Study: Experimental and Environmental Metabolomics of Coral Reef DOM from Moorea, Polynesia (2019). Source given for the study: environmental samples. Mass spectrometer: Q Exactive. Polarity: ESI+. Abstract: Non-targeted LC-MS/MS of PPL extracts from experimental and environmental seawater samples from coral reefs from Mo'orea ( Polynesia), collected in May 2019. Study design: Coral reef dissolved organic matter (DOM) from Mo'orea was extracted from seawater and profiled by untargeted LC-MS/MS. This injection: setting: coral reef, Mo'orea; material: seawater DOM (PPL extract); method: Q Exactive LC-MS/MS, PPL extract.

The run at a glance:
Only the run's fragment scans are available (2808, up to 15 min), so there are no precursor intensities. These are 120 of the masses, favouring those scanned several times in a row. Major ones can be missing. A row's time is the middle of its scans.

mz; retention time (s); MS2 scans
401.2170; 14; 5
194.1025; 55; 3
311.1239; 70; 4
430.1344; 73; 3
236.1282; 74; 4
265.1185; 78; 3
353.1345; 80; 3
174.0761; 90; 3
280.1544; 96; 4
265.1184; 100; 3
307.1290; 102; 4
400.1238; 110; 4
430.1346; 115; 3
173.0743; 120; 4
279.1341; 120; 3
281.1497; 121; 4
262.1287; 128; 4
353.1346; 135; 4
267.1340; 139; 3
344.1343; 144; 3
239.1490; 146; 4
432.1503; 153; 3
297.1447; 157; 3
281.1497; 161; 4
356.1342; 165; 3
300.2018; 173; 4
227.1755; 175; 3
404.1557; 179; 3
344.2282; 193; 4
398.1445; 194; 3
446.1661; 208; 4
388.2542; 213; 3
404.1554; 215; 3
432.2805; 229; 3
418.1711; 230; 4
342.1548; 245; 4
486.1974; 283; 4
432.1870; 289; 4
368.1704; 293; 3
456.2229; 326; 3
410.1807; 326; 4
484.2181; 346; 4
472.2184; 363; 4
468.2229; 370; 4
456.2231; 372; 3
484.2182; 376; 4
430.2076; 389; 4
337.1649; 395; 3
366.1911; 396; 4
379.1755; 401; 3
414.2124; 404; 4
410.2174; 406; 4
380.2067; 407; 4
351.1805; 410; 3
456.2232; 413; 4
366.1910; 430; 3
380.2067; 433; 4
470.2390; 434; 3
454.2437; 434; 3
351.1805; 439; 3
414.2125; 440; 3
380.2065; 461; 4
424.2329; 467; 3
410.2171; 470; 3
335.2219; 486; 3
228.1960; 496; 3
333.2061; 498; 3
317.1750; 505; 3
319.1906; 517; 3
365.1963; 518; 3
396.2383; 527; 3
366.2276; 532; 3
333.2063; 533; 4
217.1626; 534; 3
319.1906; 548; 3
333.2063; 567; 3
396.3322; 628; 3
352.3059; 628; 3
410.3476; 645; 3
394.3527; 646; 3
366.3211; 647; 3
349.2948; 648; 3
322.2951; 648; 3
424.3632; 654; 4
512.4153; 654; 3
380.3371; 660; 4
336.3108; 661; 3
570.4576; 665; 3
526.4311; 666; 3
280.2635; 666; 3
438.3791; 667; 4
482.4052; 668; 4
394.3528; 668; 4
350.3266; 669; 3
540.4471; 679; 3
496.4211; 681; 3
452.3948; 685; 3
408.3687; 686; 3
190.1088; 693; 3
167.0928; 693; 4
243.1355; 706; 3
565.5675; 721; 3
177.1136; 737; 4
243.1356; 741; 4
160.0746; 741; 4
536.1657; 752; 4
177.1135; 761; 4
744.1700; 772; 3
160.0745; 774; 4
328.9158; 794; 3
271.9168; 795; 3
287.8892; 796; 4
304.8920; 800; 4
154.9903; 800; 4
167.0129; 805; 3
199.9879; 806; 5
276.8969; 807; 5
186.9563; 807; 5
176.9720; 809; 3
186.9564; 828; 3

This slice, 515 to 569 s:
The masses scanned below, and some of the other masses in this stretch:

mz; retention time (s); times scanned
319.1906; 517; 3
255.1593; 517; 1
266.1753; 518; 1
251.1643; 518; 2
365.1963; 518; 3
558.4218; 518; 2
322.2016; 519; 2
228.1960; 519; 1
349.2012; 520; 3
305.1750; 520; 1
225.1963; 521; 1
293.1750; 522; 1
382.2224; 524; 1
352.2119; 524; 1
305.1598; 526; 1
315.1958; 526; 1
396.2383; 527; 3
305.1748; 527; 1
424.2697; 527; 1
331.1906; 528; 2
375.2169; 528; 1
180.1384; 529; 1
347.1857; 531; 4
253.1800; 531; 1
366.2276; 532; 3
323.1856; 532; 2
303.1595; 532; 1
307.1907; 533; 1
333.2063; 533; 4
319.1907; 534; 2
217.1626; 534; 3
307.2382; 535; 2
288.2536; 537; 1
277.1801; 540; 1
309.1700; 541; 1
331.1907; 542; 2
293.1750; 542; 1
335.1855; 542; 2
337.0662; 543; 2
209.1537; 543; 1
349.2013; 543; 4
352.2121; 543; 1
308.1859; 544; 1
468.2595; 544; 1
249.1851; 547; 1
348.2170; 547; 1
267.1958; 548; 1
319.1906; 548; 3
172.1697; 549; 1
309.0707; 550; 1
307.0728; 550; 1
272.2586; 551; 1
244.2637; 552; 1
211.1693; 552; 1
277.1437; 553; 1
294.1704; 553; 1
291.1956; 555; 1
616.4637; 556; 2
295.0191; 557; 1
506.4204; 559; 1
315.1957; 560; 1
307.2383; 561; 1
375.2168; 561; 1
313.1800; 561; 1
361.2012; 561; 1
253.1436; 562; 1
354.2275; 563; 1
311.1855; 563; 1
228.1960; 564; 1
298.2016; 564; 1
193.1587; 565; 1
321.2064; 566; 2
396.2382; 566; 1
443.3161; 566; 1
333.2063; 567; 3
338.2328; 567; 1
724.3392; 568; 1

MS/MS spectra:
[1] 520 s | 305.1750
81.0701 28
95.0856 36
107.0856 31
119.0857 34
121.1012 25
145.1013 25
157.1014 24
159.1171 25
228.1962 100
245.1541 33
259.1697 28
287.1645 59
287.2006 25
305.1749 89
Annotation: Composition C18H25O4+; not identified further.
Assigned peaks: 81.0701 C6H9+; 95.0856 C7H11+; 107.0856 C8H11+; 119.0857 C9H11+; 121.1012 C9H13+; 145.1013 C11H13+; 157.1014 C12H13+; 159.1171 C12H15+; 245.1541 C16H21O2+ (loss of C2H4O2); 259.1697 C17H23O2+ (loss of CH2O2); 287.1645 C18H23O3+ (loss of H2O); 305.1749 C18H25O4+ (precursor)

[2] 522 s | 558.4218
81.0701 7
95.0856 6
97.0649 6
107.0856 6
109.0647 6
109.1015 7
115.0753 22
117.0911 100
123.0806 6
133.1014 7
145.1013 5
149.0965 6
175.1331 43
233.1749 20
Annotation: [M+NH4]+ of C27H56O10; best candidate, uncertain: PPG (9), CC(O)COC(C)COC(C)COC(C)COC(C)COC(C)COC(C)COC(C)COC(C)CO. Likely class: Organooxygen compounds.
Candidates for C27H56O10 [M+NH4]+, with the chance of each: PPG (9), CC(O)COC(C)COC(C)COC(C)COC(C)COC(C)COC(C)COC(C)COC(C)CO (0.61); not listed (0.39)
Assigned peaks: 81.0701 C6H9+; 95.0856 C7H11+; 97.0649 C6H9O+; 107.0856 C8H11+; 109.0647 C7H9O+; 109.1015 C8H13+; 115.0753 C6H11O2+; 117.0911 C6H13O2+; 123.0806 C8H11O+; 133.1014 C10H13+; 145.1013 C11H13+; 149.0965 C10H13O+; 175.1331 C9H19O3+; 233.1749 C12H25O4+

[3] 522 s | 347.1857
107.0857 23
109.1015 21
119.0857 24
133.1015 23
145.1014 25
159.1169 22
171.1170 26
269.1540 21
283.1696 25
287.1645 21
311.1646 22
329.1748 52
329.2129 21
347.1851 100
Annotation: Composition C20H27O5+; not identified further.
Assigned peaks: 107.0857 C8H11+; 109.1015 C8H13+; 119.0857 C9H11+; 133.1015 C10H13+; 145.1014 C11H13+; 159.1169 C12H15+; 171.1170 C13H15+; 269.1540 C18H21O2+ (loss of C2H6O3); 283.1696 C19H23O2+ (loss of CH2O2 + H2O); 287.1645 C18H23O3+ (loss of C2H4O2); 311.1646 C20H23O3+ (loss of 2 H2O); 329.1748 C20H25O4+ (loss of H2O); 347.1851 C20H27O5+ (precursor)

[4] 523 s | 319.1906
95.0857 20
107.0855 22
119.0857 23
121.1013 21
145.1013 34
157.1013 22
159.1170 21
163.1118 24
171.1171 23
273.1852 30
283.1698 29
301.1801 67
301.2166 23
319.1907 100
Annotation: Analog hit: parthenolide | C=C1C(=O)OC2C1CCC(C)=CCCC1(C)OC21 | [M+H]+ | delta +70.0419 | +C4H6O. Ion C19H27O4+, neutral C19H26O4. The formula is firmer than the structure.
Assigned peaks: 95.0857 C7H11+; 107.0855 C8H11+; 119.0857 C9H11+; 121.1013 C9H13+; 145.1013 C11H13+; 157.1013 C12H13+; 159.1170 C12H15+; 163.1118 C11H15O+; 171.1171 C13H15+; 273.1852 C18H25O2+ (loss of CH2O2); 283.1698 C19H23O2+ (loss of 2 H2O); 301.1801 C19H25O3+ (loss of H2O); 319.1907 C19H27O4+ (precursor)

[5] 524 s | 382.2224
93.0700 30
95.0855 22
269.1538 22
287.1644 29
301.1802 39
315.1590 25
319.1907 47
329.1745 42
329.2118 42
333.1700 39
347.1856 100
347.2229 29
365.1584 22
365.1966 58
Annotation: Ion C20H32NO6+, likely [M+NH4]+ of C20H28O6; structure open.
Assigned peaks: 93.0700 C7H9+; 95.0855 C7H11+; 269.1538 C18H21O2+; 287.1644 C18H23O3+; 301.1802 C19H25O3+; 315.1590 C19H23O4+; 319.1907 C19H27O4+ (loss of CH5NO2); 329.1745 C20H25O4+ (loss of 2 H2O + NH3); 333.1700 C19H25O5+; 347.1856 C20H27O5+ (loss of H2O + NH3); 365.1966 C20H29O6+ (loss of NH3)

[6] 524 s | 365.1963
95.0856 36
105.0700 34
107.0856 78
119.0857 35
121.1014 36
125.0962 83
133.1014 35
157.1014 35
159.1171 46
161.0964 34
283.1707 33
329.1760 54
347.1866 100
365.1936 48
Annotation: Composition C20H29O6+; not identified further.
Assigned peaks: 95.0856 C7H11+; 105.0700 C8H9+; 107.0856 C8H11+; 119.0857 C9H11+; 121.1014 C9H13+; 125.0962 C8H13O+; 133.1014 C10H13+; 157.1014 C12H13+; 159.1171 C12H15+; 161.0964 C11H13O+; 329.1760 C20H25O4+ (loss of 2 H2O); 347.1866 C20H27O5+ (loss of H2O); 365.1936 C20H29O6+ (precursor)

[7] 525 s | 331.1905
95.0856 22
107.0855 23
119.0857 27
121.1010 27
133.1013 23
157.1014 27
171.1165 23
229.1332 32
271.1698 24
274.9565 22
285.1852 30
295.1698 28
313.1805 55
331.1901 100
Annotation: Composition C20H27O4+; not identified further.
Assigned peaks: 95.0856 C7H11+; 107.0855 C8H11+; 119.0857 C9H11+; 121.1010 C9H13+; 133.1013 C10H13+; 157.1014 C12H13+; 171.1165 C13H15+; 271.1698 C18H23O2+ (loss of C2H4O2); 285.1852 C19H25O2+ (loss of CH2O2); 295.1698 C20H23O2+ (loss of 2 H2O); 313.1805 C20H25O3+ (loss of H2O); 331.1901 C20H27O4+ (precursor)

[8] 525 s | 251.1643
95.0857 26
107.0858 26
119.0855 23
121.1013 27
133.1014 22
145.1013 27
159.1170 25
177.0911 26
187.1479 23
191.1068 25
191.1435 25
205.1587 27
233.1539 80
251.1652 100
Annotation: Ion C15H23O3+, likely [M+H]+ of C15H22O3; structure open.
Assigned peaks: 95.0857 C7H11+; 107.0858 C8H11+; 119.0855 C9H11+; 121.1013 C9H13+; 133.1014 C10H13+; 145.1013 C11H13+; 159.1170 C12H15+ (loss of C3H8O3); 177.0911 C11H13O2+ (loss of C4H10O); 187.1479 C14H19+ (loss of CH2O2 + H2O); 191.1068 C12H15O2+ (loss of C3H8O); 191.1435 C13H19O+ (loss of C2H4O2); 205.1587 C14H21O+ (loss of CH2O2); 233.1539 C15H21O2+ (loss of H2O); 251.1652 C15H23O3+ (precursor)

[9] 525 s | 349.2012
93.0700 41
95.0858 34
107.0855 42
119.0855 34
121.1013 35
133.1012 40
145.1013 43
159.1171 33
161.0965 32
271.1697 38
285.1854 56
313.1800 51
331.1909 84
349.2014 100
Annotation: Composition C20H29O5+; not identified further.
Assigned peaks: 93.0700 C7H9+; 95.0858 C7H11+; 107.0855 C8H11+; 119.0855 C9H11+; 121.1013 C9H13+; 133.1012 C10H13+; 145.1013 C11H13+; 159.1171 C12H15+; 161.0965 C11H13O+; 271.1697 C18H23O2+ (loss of C2H6O3); 285.1854 C19H25O2+ (loss of CH2O2 + H2O); 313.1800 C20H25O3+ (loss of 2 H2O); 331.1909 C20H27O4+ (loss of H2O); 349.2014 C20H29O5+ (precursor)

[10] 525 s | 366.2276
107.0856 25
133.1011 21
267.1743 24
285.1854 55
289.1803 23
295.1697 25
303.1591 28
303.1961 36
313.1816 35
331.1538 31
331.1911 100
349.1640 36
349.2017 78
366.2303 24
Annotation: Ion C20H32NO5+, likely [M+NH4]+ of C20H28O5; structure open.
Assigned peaks: 107.0856 C8H11+; 133.1011 C10H13+; 267.1743 C19H23O+; 285.1854 C19H25O2+; 289.1803 C18H25O3+ (loss of C2H7NO2); 295.1697 C20H23O2+; 303.1591 C18H23O4+; 303.1961 C19H27O3+ (loss of CH5NO2); 331.1911 C20H27O4+ (loss of H2O + NH3); 349.2017 C20H29O5+ (loss of NH3); 366.2303 C20H32NO5+ (precursor)

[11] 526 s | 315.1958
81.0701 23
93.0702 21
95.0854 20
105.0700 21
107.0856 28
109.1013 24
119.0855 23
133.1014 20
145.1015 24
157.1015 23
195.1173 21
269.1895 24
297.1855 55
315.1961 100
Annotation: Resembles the [M+H-2H2O]+ spectrum of 7-hydroxy-10-(hydroxymethyl)-4,8,11,15-tetramethylbicyclo[11.2.0]pentadeca-4,8,14-trien-6-one (CC1=CC(=O)C(O)C(C)=CC(CO)C(C)CC2C=C(C)C2CC1, m/z 283.2056); the precursor differs by +O2. Ion formula C20H27O3+. The formula is firmer than the structure.
Assigned peaks: 81.0701 C6H9+; 93.0702 C7H9+; 95.0854 C7H11+; 105.0700 C8H9+; 107.0856 C8H11+; 109.1013 C8H13+; 119.0855 C9H11+; 133.1014 C10H13+; 145.1015 C11H13+; 157.1015 C12H13+; 195.1173 C15H15+; 297.1855 C20H25O2+ (loss of H2O); 315.1961 C20H27O3+ (precursor)

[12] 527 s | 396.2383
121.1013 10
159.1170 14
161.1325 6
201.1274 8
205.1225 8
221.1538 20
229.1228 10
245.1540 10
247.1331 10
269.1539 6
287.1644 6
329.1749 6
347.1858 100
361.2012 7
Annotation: Ion C21H34NO6+, likely [M+NH4]+ of C21H30O6; structure open.
Assigned peaks: 121.1013 C9H13+; 159.1170 C12H15+; 161.1325 C12H17+; 201.1274 C14H17O+; 205.1225 C13H17O2+; 221.1538 C14H21O2+; 245.1540 C16H21O2+; 247.1331 C15H19O3+; 269.1539 C18H21O2+; 287.1644 C18H23O3+; 329.1749 C20H25O4+; 347.1858 C20H27O5+; 361.2012 C21H29O5+ (loss of H2O + NH3)

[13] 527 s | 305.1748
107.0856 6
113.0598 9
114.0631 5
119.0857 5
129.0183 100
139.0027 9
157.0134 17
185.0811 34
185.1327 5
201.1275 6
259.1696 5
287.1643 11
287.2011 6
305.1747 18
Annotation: Composition C18H25O4+; not identified further.
Assigned peaks: 107.0856 C8H11+; 113.0598 C6H9O2+; 119.0857 C9H11+; 129.0183 C5H5O4+; 185.0811 C9H13O4+; 185.1327 C14H17+; 201.1275 C14H17O+; 259.1696 C17H23O2+ (loss of CH2O2); 287.1643 C18H23O3+ (loss of H2O); 305.1747 C18H25O4+ (precursor)

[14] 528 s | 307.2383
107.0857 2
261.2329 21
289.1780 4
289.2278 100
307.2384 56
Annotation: Ion C18H31N2O2+, likely [M+H]+ of C18H30N2O2; structure open.
Assigned peaks: 261.2329 C17H29N2+ (loss of CH2O2); 289.2278 C18H29N2O+ (loss of H2O); 307.2384 C18H31N2O2+ (precursor)

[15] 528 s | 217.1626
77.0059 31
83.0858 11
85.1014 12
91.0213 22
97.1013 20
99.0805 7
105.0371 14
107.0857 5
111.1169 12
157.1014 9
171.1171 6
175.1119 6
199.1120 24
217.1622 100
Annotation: Ion C12H25OS+, likely [M+H]+ of C12H24OS; structure open. This scan alone may not settle the call.
Assigned peaks: 77.0059 C2H5OS+; 83.0858 C6H11+; 85.1014 C6H13+; 91.0213 C3H7OS+; 97.1013 C7H13+; 99.0805 C6H11O+; 105.0371 C4H9OS+; 107.0857 C8H11+; 111.1169 C8H15+; 217.1622 C12H25OS+ (precursor)

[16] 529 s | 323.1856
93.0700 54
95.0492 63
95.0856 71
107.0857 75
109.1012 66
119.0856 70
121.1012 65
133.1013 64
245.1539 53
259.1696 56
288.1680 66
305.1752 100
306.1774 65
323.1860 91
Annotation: Composition C18H27O5+; not identified further.
Assigned peaks: 93.0700 C7H9+; 95.0492 C6H7O+; 95.0856 C7H11+; 107.0857 C8H11+; 109.1012 C8H13+; 119.0856 C9H11+; 121.1012 C9H13+; 133.1013 C10H13+; 245.1539 C16H21O2+ (loss of C2H6O3); 259.1696 C17H23O2+ (loss of CH2O2 + H2O); 305.1752 C18H25O4+ (loss of H2O); 323.1860 C18H27O5+ (precursor)

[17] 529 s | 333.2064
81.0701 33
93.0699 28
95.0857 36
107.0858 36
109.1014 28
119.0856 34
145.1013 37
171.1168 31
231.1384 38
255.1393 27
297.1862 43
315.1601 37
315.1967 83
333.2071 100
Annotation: Composition C20H29O4+; not identified further.
Assigned peaks: 81.0701 C6H9+; 93.0699 C7H9+; 95.0857 C7H11+; 107.0858 C8H11+; 109.1014 C8H13+; 119.0856 C9H11+; 145.1013 C11H13+; 171.1168 C13H15+; 231.1384 C15H19O2+; 297.1862 C20H25O2+ (loss of 2 H2O); 315.1967 C20H27O3+ (loss of H2O); 333.2071 C20H29O4+ (precursor)

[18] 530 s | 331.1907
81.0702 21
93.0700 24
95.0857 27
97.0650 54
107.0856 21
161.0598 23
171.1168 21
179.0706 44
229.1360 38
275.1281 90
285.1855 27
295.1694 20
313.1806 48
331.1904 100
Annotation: Composition C20H27O4+; not identified further.
Assigned peaks: 81.0702 C6H9+; 93.0700 C7H9+; 95.0857 C7H11+; 97.0650 C6H9O+; 107.0856 C8H11+; 161.0598 C10H9O2+; 171.1168 C13H15+; 179.0706 C10H11O3+; 275.1281 C16H19O4+ (loss of C4H8); 285.1855 C19H25O2+ (loss of CH2O2); 295.1694 C20H23O2+ (loss of 2 H2O); 313.1806 C20H25O3+ (loss of H2O); 331.1904 C20H27O4+ (precursor)

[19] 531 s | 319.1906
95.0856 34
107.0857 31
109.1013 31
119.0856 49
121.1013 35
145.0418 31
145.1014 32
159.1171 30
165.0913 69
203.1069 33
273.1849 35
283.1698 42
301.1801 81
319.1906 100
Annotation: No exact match. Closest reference: 3,8,12,16-tetramethyl-7,18-dioxatricyclo[13.3.0.06,8]octadeca-2,11,15-trien-17-one, CC1=CCCC2(C)OC2CCC(C)=CC2OC(=O)C(C)=C2CC1 ([M+H]+ 317.2111), shifted by +1.9793 (+O -CH2). That gives C19H26O4 ([M+H]+). The scaffold is a hypothesis.
Assigned peaks: 95.0856 C7H11+; 107.0857 C8H11+; 109.1013 C8H13+; 119.0856 C9H11+; 121.1013 C9H13+; 145.1014 C11H13+; 159.1171 C12H15+; 165.0913 C10H13O2+; 203.1069 C13H15O2+; 273.1849 C18H25O2+ (loss of CH2O2); 283.1698 C19H23O2+ (loss of 2 H2O); 301.1801 C19H25O3+ (loss of H2O); 319.1906 C19H27O4+ (precursor)

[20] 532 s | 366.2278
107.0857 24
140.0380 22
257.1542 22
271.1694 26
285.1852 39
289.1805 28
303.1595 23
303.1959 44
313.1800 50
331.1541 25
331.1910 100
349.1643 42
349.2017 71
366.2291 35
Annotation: Composition C20H32NO5+; not identified further.
Assigned peaks: 107.0857 C8H11+; 257.1542 C17H21O2+; 271.1694 C18H23O2+; 285.1852 C19H25O2+; 289.1805 C18H25O3+ (loss of C2H7NO2); 303.1595 C18H23O4+; 303.1959 C19H27O3+ (loss of CH5NO2); 313.1800 C20H25O3+ (loss of 2 H2O + NH3); 331.1910 C20H27O4+ (loss of H2O + NH3); 349.2017 C20H29O5+ (loss of NH3); 366.2291 C20H32NO5+ (precursor)

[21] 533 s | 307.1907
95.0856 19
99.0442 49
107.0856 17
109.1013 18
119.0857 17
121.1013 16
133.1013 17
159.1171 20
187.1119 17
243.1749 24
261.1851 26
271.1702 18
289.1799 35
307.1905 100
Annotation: Composition C18H27O4+; not identified further.
Assigned peaks: 95.0856 C7H11+; 99.0442 C5H7O2+; 107.0856 C8H11+; 109.1013 C8H13+; 119.0857 C9H11+; 121.1013 C9H13+; 133.1013 C10H13+; 159.1171 C12H15+; 187.1119 C13H15O+; 243.1749 C17H23O+ (loss of CH2O2 + H2O); 261.1851 C17H25O2+ (loss of CH2O2); 271.1702 C18H23O2+ (loss of 2 H2O); 289.1799 C18H25O3+ (loss of H2O); 307.1905 C18H27O4+ (precursor)

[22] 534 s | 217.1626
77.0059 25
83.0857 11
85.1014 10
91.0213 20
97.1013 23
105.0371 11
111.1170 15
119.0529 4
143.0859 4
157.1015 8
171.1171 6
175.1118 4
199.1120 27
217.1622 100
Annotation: Ion C12H25OS+, likely [M+H]+ of C12H24OS; structure open. This scan alone may not settle the call.
Assigned peaks: 77.0059 C2H5OS+; 83.0857 C6H11+; 85.1014 C6H13+; 91.0213 C3H7OS+; 97.1013 C7H13+; 105.0371 C4H9OS+; 111.1170 C8H15+; 119.0529 C5H11OS+ (loss of C7H14); 217.1622 C12H25OS+ (precursor)

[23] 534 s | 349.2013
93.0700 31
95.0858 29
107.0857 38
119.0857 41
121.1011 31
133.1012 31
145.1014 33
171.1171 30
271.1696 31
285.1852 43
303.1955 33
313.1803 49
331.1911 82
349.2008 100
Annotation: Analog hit: 3,8,12,16-tetramethyl-7,18-dioxatricyclo[13.3.0.06,8]octadeca-2,11,15-trien-17-one | CC1=CCCC2(C)OC2CCC(C)=CC2OC(=O)C(C)=C2CC1 | [M+H]+ | delta +31.9898 | +O2. Formula C20H28O5, [M+H]+. Treat the relationship as a lead only.
Assigned peaks: 93.0700 C7H9+; 95.0858 C7H11+; 107.0857 C8H11+; 119.0857 C9H11+; 121.1011 C9H13+; 133.1012 C10H13+; 145.1014 C11H13+; 171.1171 C13H15+; 285.1852 C19H25O2+ (loss of CH2O2 + H2O); 303.1955 C19H27O3+ (loss of CH2O2); 313.1803 C20H25O3+ (loss of 2 H2O); 331.1911 C20H27O4+ (loss of H2O); 349.2008 C20H29O5+ (precursor)

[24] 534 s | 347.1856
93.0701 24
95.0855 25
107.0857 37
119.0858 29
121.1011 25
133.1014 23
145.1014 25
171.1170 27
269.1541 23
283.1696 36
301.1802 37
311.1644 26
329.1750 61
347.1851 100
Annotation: Composition C20H27O5+; not identified further.
Assigned peaks: 93.0701 C7H9+; 95.0855 C7H11+; 107.0857 C8H11+; 119.0858 C9H11+; 121.1011 C9H13+; 133.1014 C10H13+; 145.1014 C11H13+; 171.1170 C13H15+; 269.1541 C18H21O2+ (loss of C2H6O3); 283.1696 C19H23O2+ (loss of CH2O2 + H2O); 301.1802 C19H25O3+ (loss of CH2O2); 311.1644 C20H23O3+ (loss of 2 H2O); 329.1750 C20H25O4+ (loss of H2O); 347.1851 C20H27O5+ (precursor)

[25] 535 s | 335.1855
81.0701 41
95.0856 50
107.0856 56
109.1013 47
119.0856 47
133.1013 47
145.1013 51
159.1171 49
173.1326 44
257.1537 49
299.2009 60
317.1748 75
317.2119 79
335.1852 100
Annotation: Composition C19H27O5+; not identified further.
Assigned peaks: 81.0701 C6H9+; 95.0856 C7H11+; 107.0856 C8H11+; 109.1013 C8H13+; 119.0856 C9H11+; 133.1013 C10H13+; 145.1013 C11H13+; 159.1171 C12H15+; 173.1326 C13H17+; 257.1537 C17H21O2+ (loss of C2H6O3); 317.1748 C19H25O4+ (loss of H2O); 335.1852 C19H27O5+ (precursor)

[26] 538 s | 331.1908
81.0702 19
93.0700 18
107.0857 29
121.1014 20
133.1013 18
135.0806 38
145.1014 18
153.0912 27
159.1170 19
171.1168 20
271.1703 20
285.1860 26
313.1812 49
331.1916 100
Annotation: Composition C20H27O4+; not identified further.
Assigned peaks: 81.0702 C6H9+; 93.0700 C7H9+; 107.0857 C8H11+; 121.1014 C9H13+; 133.1013 C10H13+; 135.0806 C9H11O+; 145.1014 C11H13+; 153.0912 C9H13O2+; 159.1170 C12H15+; 171.1168 C13H15+; 271.1703 C18H23O2+ (loss of C2H4O2); 285.1860 C19H25O2+ (loss of CH2O2); 331.1916 C20H27O4+ (precursor)

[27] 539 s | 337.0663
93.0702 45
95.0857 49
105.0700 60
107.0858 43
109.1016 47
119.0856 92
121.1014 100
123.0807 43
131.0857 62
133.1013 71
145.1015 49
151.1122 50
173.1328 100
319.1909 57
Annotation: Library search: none. Formula: undetermined. Small ions: 133.1013 C10H13+, 131.0857 C10H11+, 123.0807 C8H11O+, 121.1014 C9H13+, 119.0856 C9H11+, 109.1016 C8H13+, 107.0858 C8H11+, 105.0700 C8H9+, 95.0857 C7H11+, 93.0702 C7H9+.

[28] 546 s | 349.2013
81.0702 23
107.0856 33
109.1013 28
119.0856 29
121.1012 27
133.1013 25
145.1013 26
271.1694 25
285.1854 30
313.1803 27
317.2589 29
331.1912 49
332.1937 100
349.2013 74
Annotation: Ion C20H29O5+, likely [M+H]+ of C20H28O5; structure open.
Assigned peaks: 81.0702 C6H9+; 107.0856 C8H11+; 109.1013 C8H13+; 119.0856 C9H11+; 121.1012 C9H13+; 133.1013 C10H13+; 145.1013 C11H13+; 271.1694 C18H23O2+ (loss of C2H6O3); 285.1854 C19H25O2+ (loss of CH2O2 + H2O); 313.1803 C20H25O3+ (loss of 2 H2O); 331.1912 C20H27O4+ (loss of H2O); 349.2013 C20H29O5+ (precursor)

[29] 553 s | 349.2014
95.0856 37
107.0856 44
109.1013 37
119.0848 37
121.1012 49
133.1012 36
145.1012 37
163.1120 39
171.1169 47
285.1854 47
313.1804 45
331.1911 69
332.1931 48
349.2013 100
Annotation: Ion C20H29O5+, likely [M+H]+ of C20H28O5; structure open.
Assigned peaks: 95.0856 C7H11+; 107.0856 C8H11+; 109.1013 C8H13+; 119.0848 C9H11+; 121.1012 C9H13+; 133.1012 C10H13+; 145.1012 C11H13+; 163.1120 C11H15O+; 171.1169 C13H15+; 285.1854 C19H25O2+ (loss of CH2O2 + H2O); 313.1804 C20H25O3+ (loss of 2 H2O); 331.1911 C20H27O4+ (loss of H2O); 349.2013 C20H29O5+ (precursor)

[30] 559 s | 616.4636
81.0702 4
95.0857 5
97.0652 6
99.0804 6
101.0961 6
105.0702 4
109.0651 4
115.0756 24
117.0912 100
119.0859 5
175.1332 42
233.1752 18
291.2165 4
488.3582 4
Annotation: [M+NH4]+ of C30H62O11; probably PPG (10), CC(O)COC(C)COC(C)COC(C)COC(C)COC(C)COC(C)COC(C)COC(C)COC(C)CO or a near isomer. Likely class: Organooxygen compounds.
Candidates for C30H62O11 [M+NH4]+, with the chance of each: PPG (10), CC(O)COC(C)COC(C)COC(C)COC(C)COC(C)COC(C)COC(C)COC(C)COC(C)CO (0.21); not listed (0.79)
Assigned peaks: 95.0857 C7H11+; 97.0652 C6H9O+; 99.0804 C6H11O+; 101.0961 C6H13O+; 105.0702 C8H9+; 109.0651 C7H9O+; 115.0756 C6H11O2+; 117.0912 C6H13O2+; 119.0859 C9H11+; 175.1332 C9H19O3+; 233.1752 C12H25O4+; 291.2165 C15H31O5+

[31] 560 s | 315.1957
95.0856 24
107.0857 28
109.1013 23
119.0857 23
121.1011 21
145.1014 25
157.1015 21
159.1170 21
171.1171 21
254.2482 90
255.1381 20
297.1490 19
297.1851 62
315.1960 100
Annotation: Composition C20H27O3+; not identified further.
Assigned peaks: 95.0856 C7H11+; 107.0857 C8H11+; 109.1013 C8H13+; 119.0857 C9H11+; 121.1011 C9H13+; 145.1014 C11H13+; 157.1015 C12H13+; 159.1170 C12H15+; 171.1171 C13H15+; 255.1381 C17H19O2+ (loss of C3H8O); 297.1851 C20H25O2+ (loss of H2O); 315.1960 C20H27O3+ (precursor)

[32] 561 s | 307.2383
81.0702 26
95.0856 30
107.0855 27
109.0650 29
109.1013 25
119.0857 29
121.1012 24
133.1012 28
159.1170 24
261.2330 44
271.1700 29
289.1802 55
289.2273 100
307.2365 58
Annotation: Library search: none. Formula: undetermined. Mass differences fit H2O to 289.2273, CH2O2 to 261.2330. Small ions: 159.1170 C12H15+, 133.1012 C10H13+, 121.1012 C9H13+, 119.0857 C9H11+, 109.1013 C8H13+, 109.0650 C7H9O+, 107.0855 C8H11+, 95.0856 C7H11+, 81.0702 C6H9+.

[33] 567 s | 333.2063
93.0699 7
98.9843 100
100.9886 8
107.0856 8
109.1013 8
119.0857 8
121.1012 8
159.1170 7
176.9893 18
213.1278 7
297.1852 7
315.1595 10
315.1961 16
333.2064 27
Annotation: Composition C20H29O4+; not identified further. Some main peaks are unassigned, so the spectrum may be mixed.

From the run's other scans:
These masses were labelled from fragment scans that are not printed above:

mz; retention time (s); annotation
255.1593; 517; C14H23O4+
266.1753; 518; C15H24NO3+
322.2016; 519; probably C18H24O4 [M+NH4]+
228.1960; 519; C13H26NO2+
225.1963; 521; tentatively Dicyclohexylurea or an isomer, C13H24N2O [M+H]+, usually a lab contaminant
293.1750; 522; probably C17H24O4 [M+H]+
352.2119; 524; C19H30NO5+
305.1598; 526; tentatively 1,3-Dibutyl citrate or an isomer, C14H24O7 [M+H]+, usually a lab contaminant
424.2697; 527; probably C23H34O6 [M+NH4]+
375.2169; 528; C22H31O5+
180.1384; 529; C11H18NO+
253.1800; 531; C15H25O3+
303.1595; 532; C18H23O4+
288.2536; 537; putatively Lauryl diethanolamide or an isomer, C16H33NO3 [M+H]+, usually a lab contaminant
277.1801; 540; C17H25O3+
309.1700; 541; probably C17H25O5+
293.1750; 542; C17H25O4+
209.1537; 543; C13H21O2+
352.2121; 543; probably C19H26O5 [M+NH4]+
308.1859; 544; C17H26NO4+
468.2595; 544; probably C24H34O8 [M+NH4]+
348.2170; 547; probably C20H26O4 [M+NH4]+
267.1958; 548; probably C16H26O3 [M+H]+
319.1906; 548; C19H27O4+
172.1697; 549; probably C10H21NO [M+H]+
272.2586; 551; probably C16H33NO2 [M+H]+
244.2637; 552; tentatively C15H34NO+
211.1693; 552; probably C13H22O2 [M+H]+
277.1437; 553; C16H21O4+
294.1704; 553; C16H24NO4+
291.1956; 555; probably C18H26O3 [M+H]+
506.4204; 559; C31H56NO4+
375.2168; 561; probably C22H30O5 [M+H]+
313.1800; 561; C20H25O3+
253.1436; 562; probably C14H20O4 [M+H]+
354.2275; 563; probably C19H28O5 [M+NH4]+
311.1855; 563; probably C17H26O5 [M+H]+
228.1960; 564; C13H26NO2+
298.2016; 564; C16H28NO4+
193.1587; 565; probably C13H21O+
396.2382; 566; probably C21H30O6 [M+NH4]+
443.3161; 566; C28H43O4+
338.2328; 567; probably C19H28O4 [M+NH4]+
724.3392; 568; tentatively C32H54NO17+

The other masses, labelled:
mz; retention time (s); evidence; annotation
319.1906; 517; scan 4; probably C19H26O4 [M+H]+
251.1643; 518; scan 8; probably C15H22O3 [M+H]+
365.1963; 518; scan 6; C20H29O6+
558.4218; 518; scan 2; tentatively PPG (9), C27H56O10 [M+NH4]+, usually a lab contaminant
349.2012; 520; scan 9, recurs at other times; C20H29O5+ (perhaps background, or a peak's tail)
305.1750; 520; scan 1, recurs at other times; C18H25O4+ (perhaps background, or a peak's tail)
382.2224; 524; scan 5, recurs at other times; probably C20H28O6 [M+NH4]+ (perhaps background, or a peak's tail)
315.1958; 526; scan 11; C20H27O3+
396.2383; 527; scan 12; probably C21H30O6 [M+NH4]+
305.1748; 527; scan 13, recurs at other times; C18H25O4+ (perhaps background, or a peak's tail)
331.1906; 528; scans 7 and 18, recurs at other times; C20H27O4+ (perhaps background, or a peak's tail)
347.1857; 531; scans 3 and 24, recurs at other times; C20H27O5+ (perhaps background, or a peak's tail)
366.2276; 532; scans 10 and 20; probably C20H28O5 [M+NH4]+
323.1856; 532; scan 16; C18H27O5+
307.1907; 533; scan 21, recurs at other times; C18H27O4+ (perhaps background, or a peak's tail)
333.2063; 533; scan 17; C20H29O4+
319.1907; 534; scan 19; probably C19H26O4 [M+H]+
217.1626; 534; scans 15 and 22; probably C12H24OS [M+H]+
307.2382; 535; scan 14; probably C18H30N2O2 [M+H]+
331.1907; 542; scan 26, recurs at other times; C20H27O4+ (perhaps background, or a peak's tail)
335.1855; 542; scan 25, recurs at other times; C19H27O5+ (perhaps background, or a peak's tail)
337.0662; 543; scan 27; no label
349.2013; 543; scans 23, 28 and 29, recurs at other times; probably C20H28O5 [M+H]+ (perhaps background, or a peak's tail)
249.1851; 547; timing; probably [M+H-H2O]+ of the molecule that gives 267.1958 (C16H26O3)
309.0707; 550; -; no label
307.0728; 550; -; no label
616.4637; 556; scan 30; likely PPG (10) or an isomer, C30H62O11 [M+NH4]+, usually a lab contaminant
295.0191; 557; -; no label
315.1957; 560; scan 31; C20H27O3+
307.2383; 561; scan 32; no label
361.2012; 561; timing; probably [M+H-H2O]+ of the molecule that gives 396.2382 (C21H30O6)
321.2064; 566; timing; probably [M+H]+ of the molecule that gives 338.2328 (C19H28O4)
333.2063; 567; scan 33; probably C20H29O4+ (the spectrum may be mixed)

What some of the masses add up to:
- At 548 s, 2 masses probably come from one molecule, C16H26O3: 267.1958 [M+H]+ and 249.1851 [M+H-H2O]+.
- At 566 s, 2 masses probably come from one molecule, C21H30O6: 396.2382 [M+NH4]+ and 361.2012 [M+H-H2O]+.
- At 567 s, 2 masses probably come from one molecule, C19H28O4: 338.2328 [M+NH4]+ and 321.2064 [M+H]+.